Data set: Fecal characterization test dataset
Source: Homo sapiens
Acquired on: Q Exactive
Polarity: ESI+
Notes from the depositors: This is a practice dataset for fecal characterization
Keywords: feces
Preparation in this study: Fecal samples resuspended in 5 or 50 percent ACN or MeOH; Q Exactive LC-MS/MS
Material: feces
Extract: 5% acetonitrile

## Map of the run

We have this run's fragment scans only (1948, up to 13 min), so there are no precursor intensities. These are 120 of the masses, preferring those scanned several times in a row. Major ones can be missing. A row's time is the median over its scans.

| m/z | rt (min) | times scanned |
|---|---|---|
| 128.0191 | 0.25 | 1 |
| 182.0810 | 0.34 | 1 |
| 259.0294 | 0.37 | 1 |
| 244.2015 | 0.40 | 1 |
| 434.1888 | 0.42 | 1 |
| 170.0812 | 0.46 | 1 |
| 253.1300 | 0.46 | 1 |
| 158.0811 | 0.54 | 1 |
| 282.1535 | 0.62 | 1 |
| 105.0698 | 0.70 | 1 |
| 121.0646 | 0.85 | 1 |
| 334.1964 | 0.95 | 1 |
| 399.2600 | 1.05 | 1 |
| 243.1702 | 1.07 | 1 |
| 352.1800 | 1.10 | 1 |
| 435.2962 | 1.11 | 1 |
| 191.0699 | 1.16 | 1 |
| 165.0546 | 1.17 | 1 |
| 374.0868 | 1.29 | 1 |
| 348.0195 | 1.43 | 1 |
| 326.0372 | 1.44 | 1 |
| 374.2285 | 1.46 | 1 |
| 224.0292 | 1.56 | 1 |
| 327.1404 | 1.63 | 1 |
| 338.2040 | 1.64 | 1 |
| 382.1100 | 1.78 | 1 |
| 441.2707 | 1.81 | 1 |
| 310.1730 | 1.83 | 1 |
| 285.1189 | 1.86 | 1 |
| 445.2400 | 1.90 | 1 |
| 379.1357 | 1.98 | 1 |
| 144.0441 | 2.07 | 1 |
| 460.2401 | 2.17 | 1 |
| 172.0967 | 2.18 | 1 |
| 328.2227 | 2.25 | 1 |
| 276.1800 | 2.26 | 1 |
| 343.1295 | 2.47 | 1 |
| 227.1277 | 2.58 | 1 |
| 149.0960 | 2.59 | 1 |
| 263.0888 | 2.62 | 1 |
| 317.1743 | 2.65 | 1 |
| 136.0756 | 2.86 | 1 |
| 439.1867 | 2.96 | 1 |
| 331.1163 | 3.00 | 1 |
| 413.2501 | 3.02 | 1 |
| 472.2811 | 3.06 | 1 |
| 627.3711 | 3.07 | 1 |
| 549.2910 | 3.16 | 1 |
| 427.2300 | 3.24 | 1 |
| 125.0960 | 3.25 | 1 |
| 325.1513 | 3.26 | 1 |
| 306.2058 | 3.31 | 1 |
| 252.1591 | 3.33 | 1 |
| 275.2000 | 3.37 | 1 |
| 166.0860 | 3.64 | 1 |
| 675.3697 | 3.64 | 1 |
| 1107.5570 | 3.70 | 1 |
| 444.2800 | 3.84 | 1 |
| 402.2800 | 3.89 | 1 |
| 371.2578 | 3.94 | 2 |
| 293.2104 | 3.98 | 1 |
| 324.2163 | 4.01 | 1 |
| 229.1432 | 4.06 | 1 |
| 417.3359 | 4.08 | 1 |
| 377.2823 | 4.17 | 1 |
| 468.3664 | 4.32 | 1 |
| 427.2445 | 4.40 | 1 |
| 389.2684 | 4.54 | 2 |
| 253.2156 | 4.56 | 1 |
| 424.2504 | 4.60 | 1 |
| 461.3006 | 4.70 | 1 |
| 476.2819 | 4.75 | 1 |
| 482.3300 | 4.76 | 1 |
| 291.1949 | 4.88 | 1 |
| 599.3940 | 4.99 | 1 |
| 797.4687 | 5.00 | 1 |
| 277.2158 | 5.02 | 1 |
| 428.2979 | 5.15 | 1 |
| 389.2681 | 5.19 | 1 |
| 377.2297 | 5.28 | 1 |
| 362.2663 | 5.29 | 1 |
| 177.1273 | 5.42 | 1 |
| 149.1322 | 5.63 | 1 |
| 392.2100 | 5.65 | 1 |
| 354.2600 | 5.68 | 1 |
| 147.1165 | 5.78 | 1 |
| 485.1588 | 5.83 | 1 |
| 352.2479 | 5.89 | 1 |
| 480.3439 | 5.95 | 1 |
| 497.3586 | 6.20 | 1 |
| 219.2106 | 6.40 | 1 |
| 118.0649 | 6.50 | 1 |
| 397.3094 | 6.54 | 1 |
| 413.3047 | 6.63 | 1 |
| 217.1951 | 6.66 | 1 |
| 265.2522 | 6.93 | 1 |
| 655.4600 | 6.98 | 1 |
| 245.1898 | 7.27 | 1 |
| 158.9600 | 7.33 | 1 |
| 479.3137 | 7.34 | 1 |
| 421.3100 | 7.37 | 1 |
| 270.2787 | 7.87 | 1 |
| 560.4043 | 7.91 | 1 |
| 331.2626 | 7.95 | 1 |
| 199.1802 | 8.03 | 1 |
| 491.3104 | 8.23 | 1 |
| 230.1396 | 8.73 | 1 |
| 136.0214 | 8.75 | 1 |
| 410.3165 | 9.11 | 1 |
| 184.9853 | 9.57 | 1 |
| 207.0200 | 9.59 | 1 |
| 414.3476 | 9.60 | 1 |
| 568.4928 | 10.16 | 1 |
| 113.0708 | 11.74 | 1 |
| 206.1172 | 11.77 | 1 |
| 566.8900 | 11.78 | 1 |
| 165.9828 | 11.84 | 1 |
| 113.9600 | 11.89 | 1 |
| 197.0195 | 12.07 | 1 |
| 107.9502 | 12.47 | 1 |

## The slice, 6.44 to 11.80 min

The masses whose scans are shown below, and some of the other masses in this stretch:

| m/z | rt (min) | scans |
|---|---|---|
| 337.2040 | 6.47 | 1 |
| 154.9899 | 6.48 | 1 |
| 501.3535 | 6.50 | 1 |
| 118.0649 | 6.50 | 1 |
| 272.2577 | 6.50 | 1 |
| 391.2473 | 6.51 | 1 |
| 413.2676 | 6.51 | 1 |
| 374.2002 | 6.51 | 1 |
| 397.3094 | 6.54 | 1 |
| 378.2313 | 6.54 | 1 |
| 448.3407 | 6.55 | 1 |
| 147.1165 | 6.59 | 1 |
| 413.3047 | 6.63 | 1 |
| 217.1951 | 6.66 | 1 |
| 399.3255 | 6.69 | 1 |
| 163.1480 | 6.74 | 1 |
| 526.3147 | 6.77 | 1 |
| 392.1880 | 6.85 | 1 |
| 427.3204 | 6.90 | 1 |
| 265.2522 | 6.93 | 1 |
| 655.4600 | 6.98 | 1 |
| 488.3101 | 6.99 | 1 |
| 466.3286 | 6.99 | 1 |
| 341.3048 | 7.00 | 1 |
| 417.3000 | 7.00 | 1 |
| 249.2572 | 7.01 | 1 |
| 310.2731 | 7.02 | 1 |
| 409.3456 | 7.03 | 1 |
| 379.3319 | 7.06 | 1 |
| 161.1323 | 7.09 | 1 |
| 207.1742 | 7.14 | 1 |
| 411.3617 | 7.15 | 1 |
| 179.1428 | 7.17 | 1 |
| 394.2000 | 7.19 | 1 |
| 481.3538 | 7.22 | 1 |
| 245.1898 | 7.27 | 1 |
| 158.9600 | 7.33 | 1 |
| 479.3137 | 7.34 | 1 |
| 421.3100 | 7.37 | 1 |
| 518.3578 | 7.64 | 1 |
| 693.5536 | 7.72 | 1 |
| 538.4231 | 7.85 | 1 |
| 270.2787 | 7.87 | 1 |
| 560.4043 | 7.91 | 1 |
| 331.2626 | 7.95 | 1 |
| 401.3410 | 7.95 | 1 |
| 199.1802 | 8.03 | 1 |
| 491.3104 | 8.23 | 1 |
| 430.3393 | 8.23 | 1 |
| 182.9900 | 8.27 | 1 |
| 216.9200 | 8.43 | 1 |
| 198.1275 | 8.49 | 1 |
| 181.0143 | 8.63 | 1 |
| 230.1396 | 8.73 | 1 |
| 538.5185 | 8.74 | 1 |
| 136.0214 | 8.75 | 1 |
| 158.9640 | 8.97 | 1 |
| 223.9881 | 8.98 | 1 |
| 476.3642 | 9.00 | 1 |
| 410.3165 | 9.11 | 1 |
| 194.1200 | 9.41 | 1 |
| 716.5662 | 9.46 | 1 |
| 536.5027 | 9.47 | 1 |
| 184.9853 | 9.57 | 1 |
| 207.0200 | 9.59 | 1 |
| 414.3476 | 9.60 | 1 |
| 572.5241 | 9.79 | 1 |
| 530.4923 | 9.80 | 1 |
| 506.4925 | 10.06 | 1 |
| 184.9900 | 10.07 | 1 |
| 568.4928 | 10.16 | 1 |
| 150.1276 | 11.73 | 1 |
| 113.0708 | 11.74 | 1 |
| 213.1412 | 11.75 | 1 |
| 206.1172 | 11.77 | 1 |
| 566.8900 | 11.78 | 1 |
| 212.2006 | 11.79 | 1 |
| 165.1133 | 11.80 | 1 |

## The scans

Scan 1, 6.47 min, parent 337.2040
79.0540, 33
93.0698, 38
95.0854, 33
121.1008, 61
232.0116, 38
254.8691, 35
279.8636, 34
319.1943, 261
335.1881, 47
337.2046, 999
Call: Precursor loses H2O to 319.1943. By mass alone: 121.1008 C9H13+, 95.0854 C7H11+, 93.0698 C7H9+, 79.0540 C6H7+. Candidate ion formulas, none certain: C19H30ClN2O+ 0.27.

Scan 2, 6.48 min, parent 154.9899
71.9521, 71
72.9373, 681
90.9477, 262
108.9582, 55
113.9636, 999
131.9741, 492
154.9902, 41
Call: Reads as inorganic or metal-containing ion. Estimated probability 0.80.

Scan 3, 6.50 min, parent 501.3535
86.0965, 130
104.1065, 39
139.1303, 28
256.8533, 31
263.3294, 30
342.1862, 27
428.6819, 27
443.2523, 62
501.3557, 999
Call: By mass alone: 104.1065 C5H14NO+, 86.0965 C5H12N+. Commonly read as 104.1065 (choline), 86.0965 (leucine or isoleucine immonium), though other structures fit.

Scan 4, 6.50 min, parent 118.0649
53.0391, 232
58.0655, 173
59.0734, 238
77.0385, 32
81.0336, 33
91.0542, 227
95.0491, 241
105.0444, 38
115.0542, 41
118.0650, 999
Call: Composition C8H8N+; not identified further.

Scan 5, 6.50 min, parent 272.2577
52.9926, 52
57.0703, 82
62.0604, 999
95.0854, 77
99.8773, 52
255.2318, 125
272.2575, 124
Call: [M+H]+ of NAE 14:0, C16H33NO2 (rule-based lipid annotation).
Peak formulas, by exact mass: 57.0703 = C4H9+ | 62.0604 = C2H8NO+ | 95.0854 = C7H11+ | 255.2318 = C16H31O2+ loss of NH3 | 272.2575 = C16H34NO2+ precursor

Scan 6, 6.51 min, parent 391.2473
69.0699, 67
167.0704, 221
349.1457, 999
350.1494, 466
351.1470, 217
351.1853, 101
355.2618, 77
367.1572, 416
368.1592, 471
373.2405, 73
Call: Tentative composition C23H35O5+. Another ion of the same compound would help confirm this. Much of the strong signal is not assigned to this ion.

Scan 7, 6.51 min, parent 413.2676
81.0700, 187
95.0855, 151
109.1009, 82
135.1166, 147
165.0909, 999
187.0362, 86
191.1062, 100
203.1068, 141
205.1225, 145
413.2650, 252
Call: Tentative composition C26H37O4+. Estimated probability 0.89.
Peak formulas, by exact mass: 81.0700 = C6H9+ | 95.0855 = C7H11+ | 109.1009 = C8H13+ | 135.1166 = C10H15+ | 165.0909 = C10H13O2+ | 191.1062 = C12H15O2+ | 203.1068 = C13H15O2+ | 205.1225 = C13H17O2+ | 413.2650 = C26H37O4+ precursor

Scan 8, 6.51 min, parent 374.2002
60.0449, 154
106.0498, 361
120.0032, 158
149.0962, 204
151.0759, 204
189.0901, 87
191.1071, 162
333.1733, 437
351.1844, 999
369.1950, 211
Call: By mass alone: 151.0759 C9H11O2+, 149.0962 C10H13O+, 106.0498 C3H8NO3+, 60.0449 C2H6NO+.

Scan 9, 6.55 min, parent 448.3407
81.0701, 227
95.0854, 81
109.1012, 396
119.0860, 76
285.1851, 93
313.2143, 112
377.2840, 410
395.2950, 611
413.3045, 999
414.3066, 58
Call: Ion C27H46NO4+, likely [M+NH4]+ of C27H42O4; structure open. Estimated probability 0.94. Likely class: Steroids and steroid derivatives.
Peak formulas, by exact mass: 81.0701 = C6H9+ | 95.0854 = C7H11+ | 109.1012 = C8H13+ | 119.0860 = C9H11+ | 377.2840 = C27H37O+ | 395.2950 = C27H39O2+ loss of 2 H2O + NH3 | 413.3045 = C27H41O3+ loss of H2O + NH3

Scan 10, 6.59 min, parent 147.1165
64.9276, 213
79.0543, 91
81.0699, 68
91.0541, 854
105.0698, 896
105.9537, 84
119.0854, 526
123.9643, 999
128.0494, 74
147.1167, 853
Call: Tentative composition C11H15+. Estimated probability 0.89.
Peak formulas, by exact mass: 79.0543 = C6H7+ loss of C5H8 | 81.0699 = C6H9+ loss of C5H6 | 91.0541 = C7H7+ loss of C4H8 | 105.0698 = C8H9+ loss of C3H6 | 119.0854 = C9H11+ loss of C2H4 | 147.1167 = C11H15+ precursor

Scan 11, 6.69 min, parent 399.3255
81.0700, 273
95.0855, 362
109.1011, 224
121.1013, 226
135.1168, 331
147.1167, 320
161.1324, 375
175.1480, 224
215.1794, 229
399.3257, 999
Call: Level 3: related to the [M+H-2H2O]+ ion of ChenoDeoxyCholic acid, CC(CCC(=O)O)C1CCC2C3C(O)CC4CC(O)CCC4(C)C3CCC12C, with +C3H6 (+42.0470 Da). 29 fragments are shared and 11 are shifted. That gives C27H43O2+.
Peak formulas, by exact mass: 81.0700 = C6H9+ | 95.0855 = C7H11+ | 109.1011 = C8H13+ | 121.1013 = C9H13+ | 135.1168 = C10H15+ | 147.1167 = C11H15+ | 161.1324 = C12H17+ | 175.1480 = C13H19+ | 215.1794 = C16H23+ | 399.3257 = C27H43O2+ precursor

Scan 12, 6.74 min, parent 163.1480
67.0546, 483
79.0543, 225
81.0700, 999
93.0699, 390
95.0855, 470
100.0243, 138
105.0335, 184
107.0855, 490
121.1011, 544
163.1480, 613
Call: Composition C12H19+; not identified further. Estimated probability 1.00.
Peak formulas, by exact mass: 67.0546 = C5H7+ loss of C7H12 | 79.0543 = C6H7+ loss of C6H12 | 81.0700 = C6H9+ loss of C6H10 | 93.0699 = C7H9+ loss of C5H10 | 95.0855 = C7H11+ loss of C5H8 | 107.0855 = C8H11+ loss of C4H8 | 121.1011 = C9H13+ loss of C3H6 | 163.1480 = C12H19+ precursor

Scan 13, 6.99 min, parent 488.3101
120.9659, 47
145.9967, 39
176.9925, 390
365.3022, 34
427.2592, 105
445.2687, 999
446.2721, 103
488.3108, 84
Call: Probably LPE O-18:1, C23H48NO6P, as [M+Na]+. Estimated probability 0.72.
Peak formulas, by exact mass: 176.9925 = C3H7NaO5P+ | 427.2592 = C21H41NaO5P+ loss of C2H7NO | 445.2687 = C21H43NaO6P+ loss of C2H5N | 488.3108 = C23H48NNaO6P+ precursor

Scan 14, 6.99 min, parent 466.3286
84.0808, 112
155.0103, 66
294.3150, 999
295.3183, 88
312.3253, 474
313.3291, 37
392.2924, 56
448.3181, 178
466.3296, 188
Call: Comes out with scan 13, and together they fit one molecule, C23H48NO6P, as [M+Na]+ there and [M+H]+ here. That would make the ion C23H49NO6P+.
Peak formulas, by exact mass: 84.0808 = C5H10N+ | 155.0103 = C3H8O5P+ | 294.3150 = C20H40N+ | 312.3253 = C20H42NO+ | 392.2924 = C20H43NO4P+ loss of C3H6O2 | 448.3181 = C23H47NO5P+ loss of H2O | 466.3296 = C23H49NO6P+ precursor

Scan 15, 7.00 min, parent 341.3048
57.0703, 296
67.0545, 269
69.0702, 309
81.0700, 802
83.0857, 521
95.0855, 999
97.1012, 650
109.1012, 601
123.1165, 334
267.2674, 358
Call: Composition C21H41O3+; not identified further. Estimated probability 1.00.
Peak formulas, by exact mass: 57.0703 = C4H9+ | 67.0545 = C5H7+ | 69.0702 = C5H9+ | 81.0700 = C6H9+ | 83.0857 = C6H11+ | 95.0855 = C7H11+ | 97.1012 = C7H13+ | 109.1012 = C8H13+ | 123.1165 = C9H15+ | 267.2674 = C18H35O+ loss of C3H6O2

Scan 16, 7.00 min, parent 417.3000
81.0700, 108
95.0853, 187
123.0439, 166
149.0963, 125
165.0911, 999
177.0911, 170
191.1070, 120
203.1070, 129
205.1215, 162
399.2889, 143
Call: Composition C26H41O4+; not identified further. Estimated probability 1.00. Likely class: Prenol lipids.
Peak formulas, by exact mass: 81.0700 = C6H9+ | 95.0853 = C7H11+ | 123.0439 = C7H7O2+ | 149.0963 = C10H13O+ | 165.0911 = C10H13O2+ | 177.0911 = C11H13O2+ | 191.1070 = C12H15O2+ | 203.1070 = C13H15O2+ | 205.1215 = C13H17O2+ | 399.2889 = C26H39O3+ loss of H2O

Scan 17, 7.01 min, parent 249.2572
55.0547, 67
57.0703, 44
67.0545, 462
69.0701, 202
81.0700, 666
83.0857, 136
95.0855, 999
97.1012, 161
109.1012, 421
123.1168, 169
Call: Composition C18H33+; not identified further. Estimated probability 1.00.
Peak formulas, by exact mass: 55.0547 = C4H7+ | 57.0703 = C4H9+ | 67.0545 = C5H7+ | 69.0701 = C5H9+ | 81.0700 = C6H9+ | 83.0857 = C6H11+ | 95.0855 = C7H11+ | 97.1012 = C7H13+ | 109.1012 = C8H13+ | 123.1168 = C9H15+

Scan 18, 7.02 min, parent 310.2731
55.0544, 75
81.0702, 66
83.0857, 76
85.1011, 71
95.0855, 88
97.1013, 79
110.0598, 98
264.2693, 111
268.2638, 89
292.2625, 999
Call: Composition C19H36NO2+; not identified further. Estimated probability 1.00.
Peak formulas, by exact mass: 55.0544 = C4H7+ | 81.0702 = C6H9+ | 83.0857 = C6H11+ | 85.1011 = C6H13+ | 95.0855 = C7H11+ | 97.1013 = C7H13+ | 110.0598 = C6H8NO+ | 264.2693 = C18H34N+ loss of CH2O2 | 268.2638 = C17H34NO+ loss of C2H2O | 292.2625 = C19H34NO+ loss of H2O

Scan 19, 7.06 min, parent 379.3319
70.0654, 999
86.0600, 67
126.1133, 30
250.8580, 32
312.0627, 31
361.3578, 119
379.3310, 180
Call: Composition C23H43N2O2+; not identified further. Another ion of the same compound would help confirm this. Estimated probability 0.91.
Peak formulas, by exact mass: 70.0654 = C4H8N+ | 86.0600 = C4H8NO+ | 379.3310 = C23H43N2O2+ precursor

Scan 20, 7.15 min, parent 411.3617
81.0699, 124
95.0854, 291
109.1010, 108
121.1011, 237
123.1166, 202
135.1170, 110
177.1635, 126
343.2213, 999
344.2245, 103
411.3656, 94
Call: Tentative composition C29H47O+. Estimated probability 0.87.
Peak formulas, by exact mass: 81.0699 = C6H9+ | 95.0854 = C7H11+ | 109.1010 = C8H13+ | 121.1011 = C9H13+ | 123.1166 = C9H15+ | 135.1170 = C10H15+ | 177.1635 = C13H21+ | 411.3656 = C29H47O+ precursor

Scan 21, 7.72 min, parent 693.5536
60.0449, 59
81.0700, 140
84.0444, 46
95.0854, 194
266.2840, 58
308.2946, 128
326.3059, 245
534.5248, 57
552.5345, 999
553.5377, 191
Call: Ion C37H78N2O7P+, likely [M+H]+ of C37H77N2O7P; structure open. Estimated probability 0.96. Likely class: Organic phosphoric acids and derivatives.
Peak formulas, by exact mass: 60.0449 = C2H6NO+ | 81.0700 = C6H9+ | 84.0444 = C4H6NO+ | 95.0854 = C7H11+ | 266.2840 = C18H36N+ | 308.2946 = C20H38NO+ | 326.3059 = C20H40NO2+ | 534.5248 = C35H68NO2+ | 552.5345 = C35H70NO3+

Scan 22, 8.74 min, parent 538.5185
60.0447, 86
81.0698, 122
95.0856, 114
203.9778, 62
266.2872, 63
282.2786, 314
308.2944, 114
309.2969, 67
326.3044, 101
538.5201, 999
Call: Composition C34H68NO3+; not identified further. Estimated probability 0.99.
Ranked candidates for C34H69NO4 [M+H-H2O]+: 0.15 CCCCCCCCCCCCCCCC(O)C(C(=O)CC(O)CCCCCCCCCCCCC)C(N)O | 0.85 none of these
Peak formulas, by exact mass: 60.0447 = C2H6NO+ | 81.0698 = C6H9+ | 95.0856 = C7H11+ | 282.2786 = C18H36NO+ | 308.2944 = C20H38NO+ | 326.3044 = C20H40NO2+ | 538.5201 = C34H68NO3+ precursor

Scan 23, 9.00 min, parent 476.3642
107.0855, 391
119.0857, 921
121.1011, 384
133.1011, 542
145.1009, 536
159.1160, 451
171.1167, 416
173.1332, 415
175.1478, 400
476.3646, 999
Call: By mass alone: 171.1167 C13H15+, 145.1009 C11H13+, 133.1011 C10H13+, 121.1011 C9H13+, 119.0857 C9H11+, 107.0855 C8H11+. Candidate ion formulas, none certain: C29H51NO2P+ 0.28.

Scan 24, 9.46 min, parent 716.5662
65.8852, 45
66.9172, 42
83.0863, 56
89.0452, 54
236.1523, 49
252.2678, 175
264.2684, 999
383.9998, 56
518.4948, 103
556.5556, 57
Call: Probably HexCer 34:1;O3, C40H77NO9, as [M+H]+. Estimated probability 0.86.
Peak formulas, by exact mass: 83.0863 = C6H11+ | 252.2678 = C17H34N+ | 264.2684 = C18H34N+ | 518.4948 = C34H64NO2+

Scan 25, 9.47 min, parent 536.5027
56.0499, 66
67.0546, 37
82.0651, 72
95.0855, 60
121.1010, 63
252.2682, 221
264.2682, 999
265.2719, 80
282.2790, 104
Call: Lipid: Cer 18:1;O2/16:1 (C34H65NO3, [M+H]+).
Peak formulas, by exact mass: 56.0499 = C3H6N+ | 82.0651 = C5H8N+ | 95.0855 = C7H11+ | 121.1010 = C9H13+ | 252.2682 = C17H34N+ | 264.2682 = C18H34N+ | 282.2790 = C18H36NO+

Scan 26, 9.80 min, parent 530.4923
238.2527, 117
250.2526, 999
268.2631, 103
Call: Ion C35H64NO2+, likely [M+H-H2O]+ of C35H65NO3; structure open. Estimated probability 0.84.
Peak formulas, by exact mass: 238.2527 = C16H32N+ | 250.2526 = C17H32N+ | 268.2631 = C17H34NO+

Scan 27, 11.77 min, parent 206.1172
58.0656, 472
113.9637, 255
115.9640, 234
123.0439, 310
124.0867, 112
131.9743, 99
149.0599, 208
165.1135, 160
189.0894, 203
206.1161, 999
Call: Composition C12H16NO2+; not identified further.

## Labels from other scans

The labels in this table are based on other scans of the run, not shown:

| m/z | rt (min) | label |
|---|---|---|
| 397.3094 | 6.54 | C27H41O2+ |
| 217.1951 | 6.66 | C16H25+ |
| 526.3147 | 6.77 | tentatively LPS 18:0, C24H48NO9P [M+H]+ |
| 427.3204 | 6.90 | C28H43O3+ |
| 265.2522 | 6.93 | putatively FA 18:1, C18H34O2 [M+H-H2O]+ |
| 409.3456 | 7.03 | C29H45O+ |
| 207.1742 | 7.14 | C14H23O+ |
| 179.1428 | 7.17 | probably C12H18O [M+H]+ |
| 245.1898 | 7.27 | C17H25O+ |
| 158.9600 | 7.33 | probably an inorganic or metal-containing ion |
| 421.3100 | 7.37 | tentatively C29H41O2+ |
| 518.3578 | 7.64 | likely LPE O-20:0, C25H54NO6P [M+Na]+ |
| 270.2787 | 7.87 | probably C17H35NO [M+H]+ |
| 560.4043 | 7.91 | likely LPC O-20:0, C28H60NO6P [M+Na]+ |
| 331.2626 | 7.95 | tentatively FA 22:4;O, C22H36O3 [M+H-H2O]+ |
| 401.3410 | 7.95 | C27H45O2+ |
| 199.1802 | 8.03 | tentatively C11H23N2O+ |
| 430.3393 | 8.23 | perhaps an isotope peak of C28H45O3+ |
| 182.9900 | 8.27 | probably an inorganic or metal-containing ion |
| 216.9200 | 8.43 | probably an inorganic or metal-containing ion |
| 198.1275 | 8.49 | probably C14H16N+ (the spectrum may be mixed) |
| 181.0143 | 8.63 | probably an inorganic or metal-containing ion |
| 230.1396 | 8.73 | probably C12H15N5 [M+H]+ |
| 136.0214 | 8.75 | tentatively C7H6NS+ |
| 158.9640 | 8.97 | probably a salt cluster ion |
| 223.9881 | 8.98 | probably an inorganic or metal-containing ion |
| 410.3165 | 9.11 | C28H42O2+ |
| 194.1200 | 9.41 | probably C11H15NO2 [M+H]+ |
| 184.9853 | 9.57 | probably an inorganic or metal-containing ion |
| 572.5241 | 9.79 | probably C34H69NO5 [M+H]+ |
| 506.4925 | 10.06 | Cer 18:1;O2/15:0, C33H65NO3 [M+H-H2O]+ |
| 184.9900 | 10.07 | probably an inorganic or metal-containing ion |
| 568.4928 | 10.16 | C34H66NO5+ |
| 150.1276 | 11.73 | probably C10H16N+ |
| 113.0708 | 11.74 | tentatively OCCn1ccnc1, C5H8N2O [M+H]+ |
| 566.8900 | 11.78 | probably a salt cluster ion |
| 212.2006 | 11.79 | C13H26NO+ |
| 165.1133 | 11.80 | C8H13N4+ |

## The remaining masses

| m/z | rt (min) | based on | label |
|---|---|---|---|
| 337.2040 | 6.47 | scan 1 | unknown |
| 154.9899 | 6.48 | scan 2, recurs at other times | probably an inorganic or metal-containing ion (perhaps background, or a peak's tail) |
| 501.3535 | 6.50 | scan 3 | unknown |
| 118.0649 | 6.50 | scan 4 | probably C8H8N+ |
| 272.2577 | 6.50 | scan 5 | NAE 14:0, C16H33NO2 [M+H]+ |
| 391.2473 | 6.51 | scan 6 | tentatively C23H35O5+ (the spectrum may be mixed) |
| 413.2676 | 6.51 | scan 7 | tentatively C26H37O4+ |
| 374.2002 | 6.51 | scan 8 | unknown |
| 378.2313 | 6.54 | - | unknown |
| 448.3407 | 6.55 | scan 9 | probably C27H42O4 [M+NH4]+ |
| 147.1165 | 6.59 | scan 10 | tentatively C11H15+ |
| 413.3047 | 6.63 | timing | probably [M+H-H2O]+ of the molecule that gives 448.3407 (C27H42O4) |
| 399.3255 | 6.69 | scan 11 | C27H43O2+ |
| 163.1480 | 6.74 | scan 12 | C12H19+ |
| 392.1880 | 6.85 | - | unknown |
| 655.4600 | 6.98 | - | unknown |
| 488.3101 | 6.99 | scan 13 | likely LPE O-18:1, C23H48NO6P [M+Na]+ |
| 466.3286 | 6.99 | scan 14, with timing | probably [M+H]+ of the molecule that gives 488.3101 (likely LPE O-18:1) |
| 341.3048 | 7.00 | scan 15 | C21H41O3+ |
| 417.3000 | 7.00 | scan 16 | C26H41O4+ |
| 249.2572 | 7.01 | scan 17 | C18H33+ |
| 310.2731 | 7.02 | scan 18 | C19H36NO2+ |
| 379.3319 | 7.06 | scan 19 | probably C23H43N2O2+ |
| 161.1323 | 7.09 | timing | probably [M+H-H2O]+ of the molecule that gives 179.1428 (C12H18O) |
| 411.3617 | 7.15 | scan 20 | tentatively C29H47O+ |
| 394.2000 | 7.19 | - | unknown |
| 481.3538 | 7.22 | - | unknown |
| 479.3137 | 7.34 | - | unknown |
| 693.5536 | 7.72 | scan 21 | probably C37H77N2O7P [M+H]+ |
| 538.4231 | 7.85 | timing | probably [M+H]+ of the molecule that gives 560.4043 (likely LPC O-20:0) |
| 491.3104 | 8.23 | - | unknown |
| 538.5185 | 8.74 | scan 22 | C34H68NO3+ |
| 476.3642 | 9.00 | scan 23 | unknown |
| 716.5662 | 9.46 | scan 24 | likely HexCer 34:1;O3, C40H77NO9 [M+H]+ |
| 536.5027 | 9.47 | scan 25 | Cer 18:1;O2/16:1, C34H65NO3 [M+H]+ |
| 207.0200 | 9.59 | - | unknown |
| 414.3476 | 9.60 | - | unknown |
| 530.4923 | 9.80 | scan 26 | probably C35H65NO3 [M+H-H2O]+ |
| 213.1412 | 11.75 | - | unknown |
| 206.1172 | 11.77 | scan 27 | probably C12H16NO2+ |

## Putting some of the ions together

- At 6.55 min, 2 masses probably come from one molecule, C27H42O4: 448.3407 [M+NH4]+ and 413.3047 [M+H-H2O]+.
- At 6.99 min, 2 masses probably come from one molecule, likely LPE O-18:1 (C23H48NO6P): 488.3101 [M+Na]+ and 466.3286 [M+H]+.
- At 7.17 min, 2 masses probably come from one molecule, C12H18O: 179.1428 [M+H]+ and 161.1323 [M+H-H2O]+.
- At 7.91 min, 2 masses probably come from one molecule, likely LPC O-20:0 (C28H60NO6P): 560.4043 [M+Na]+ and 538.4231 [M+H]+.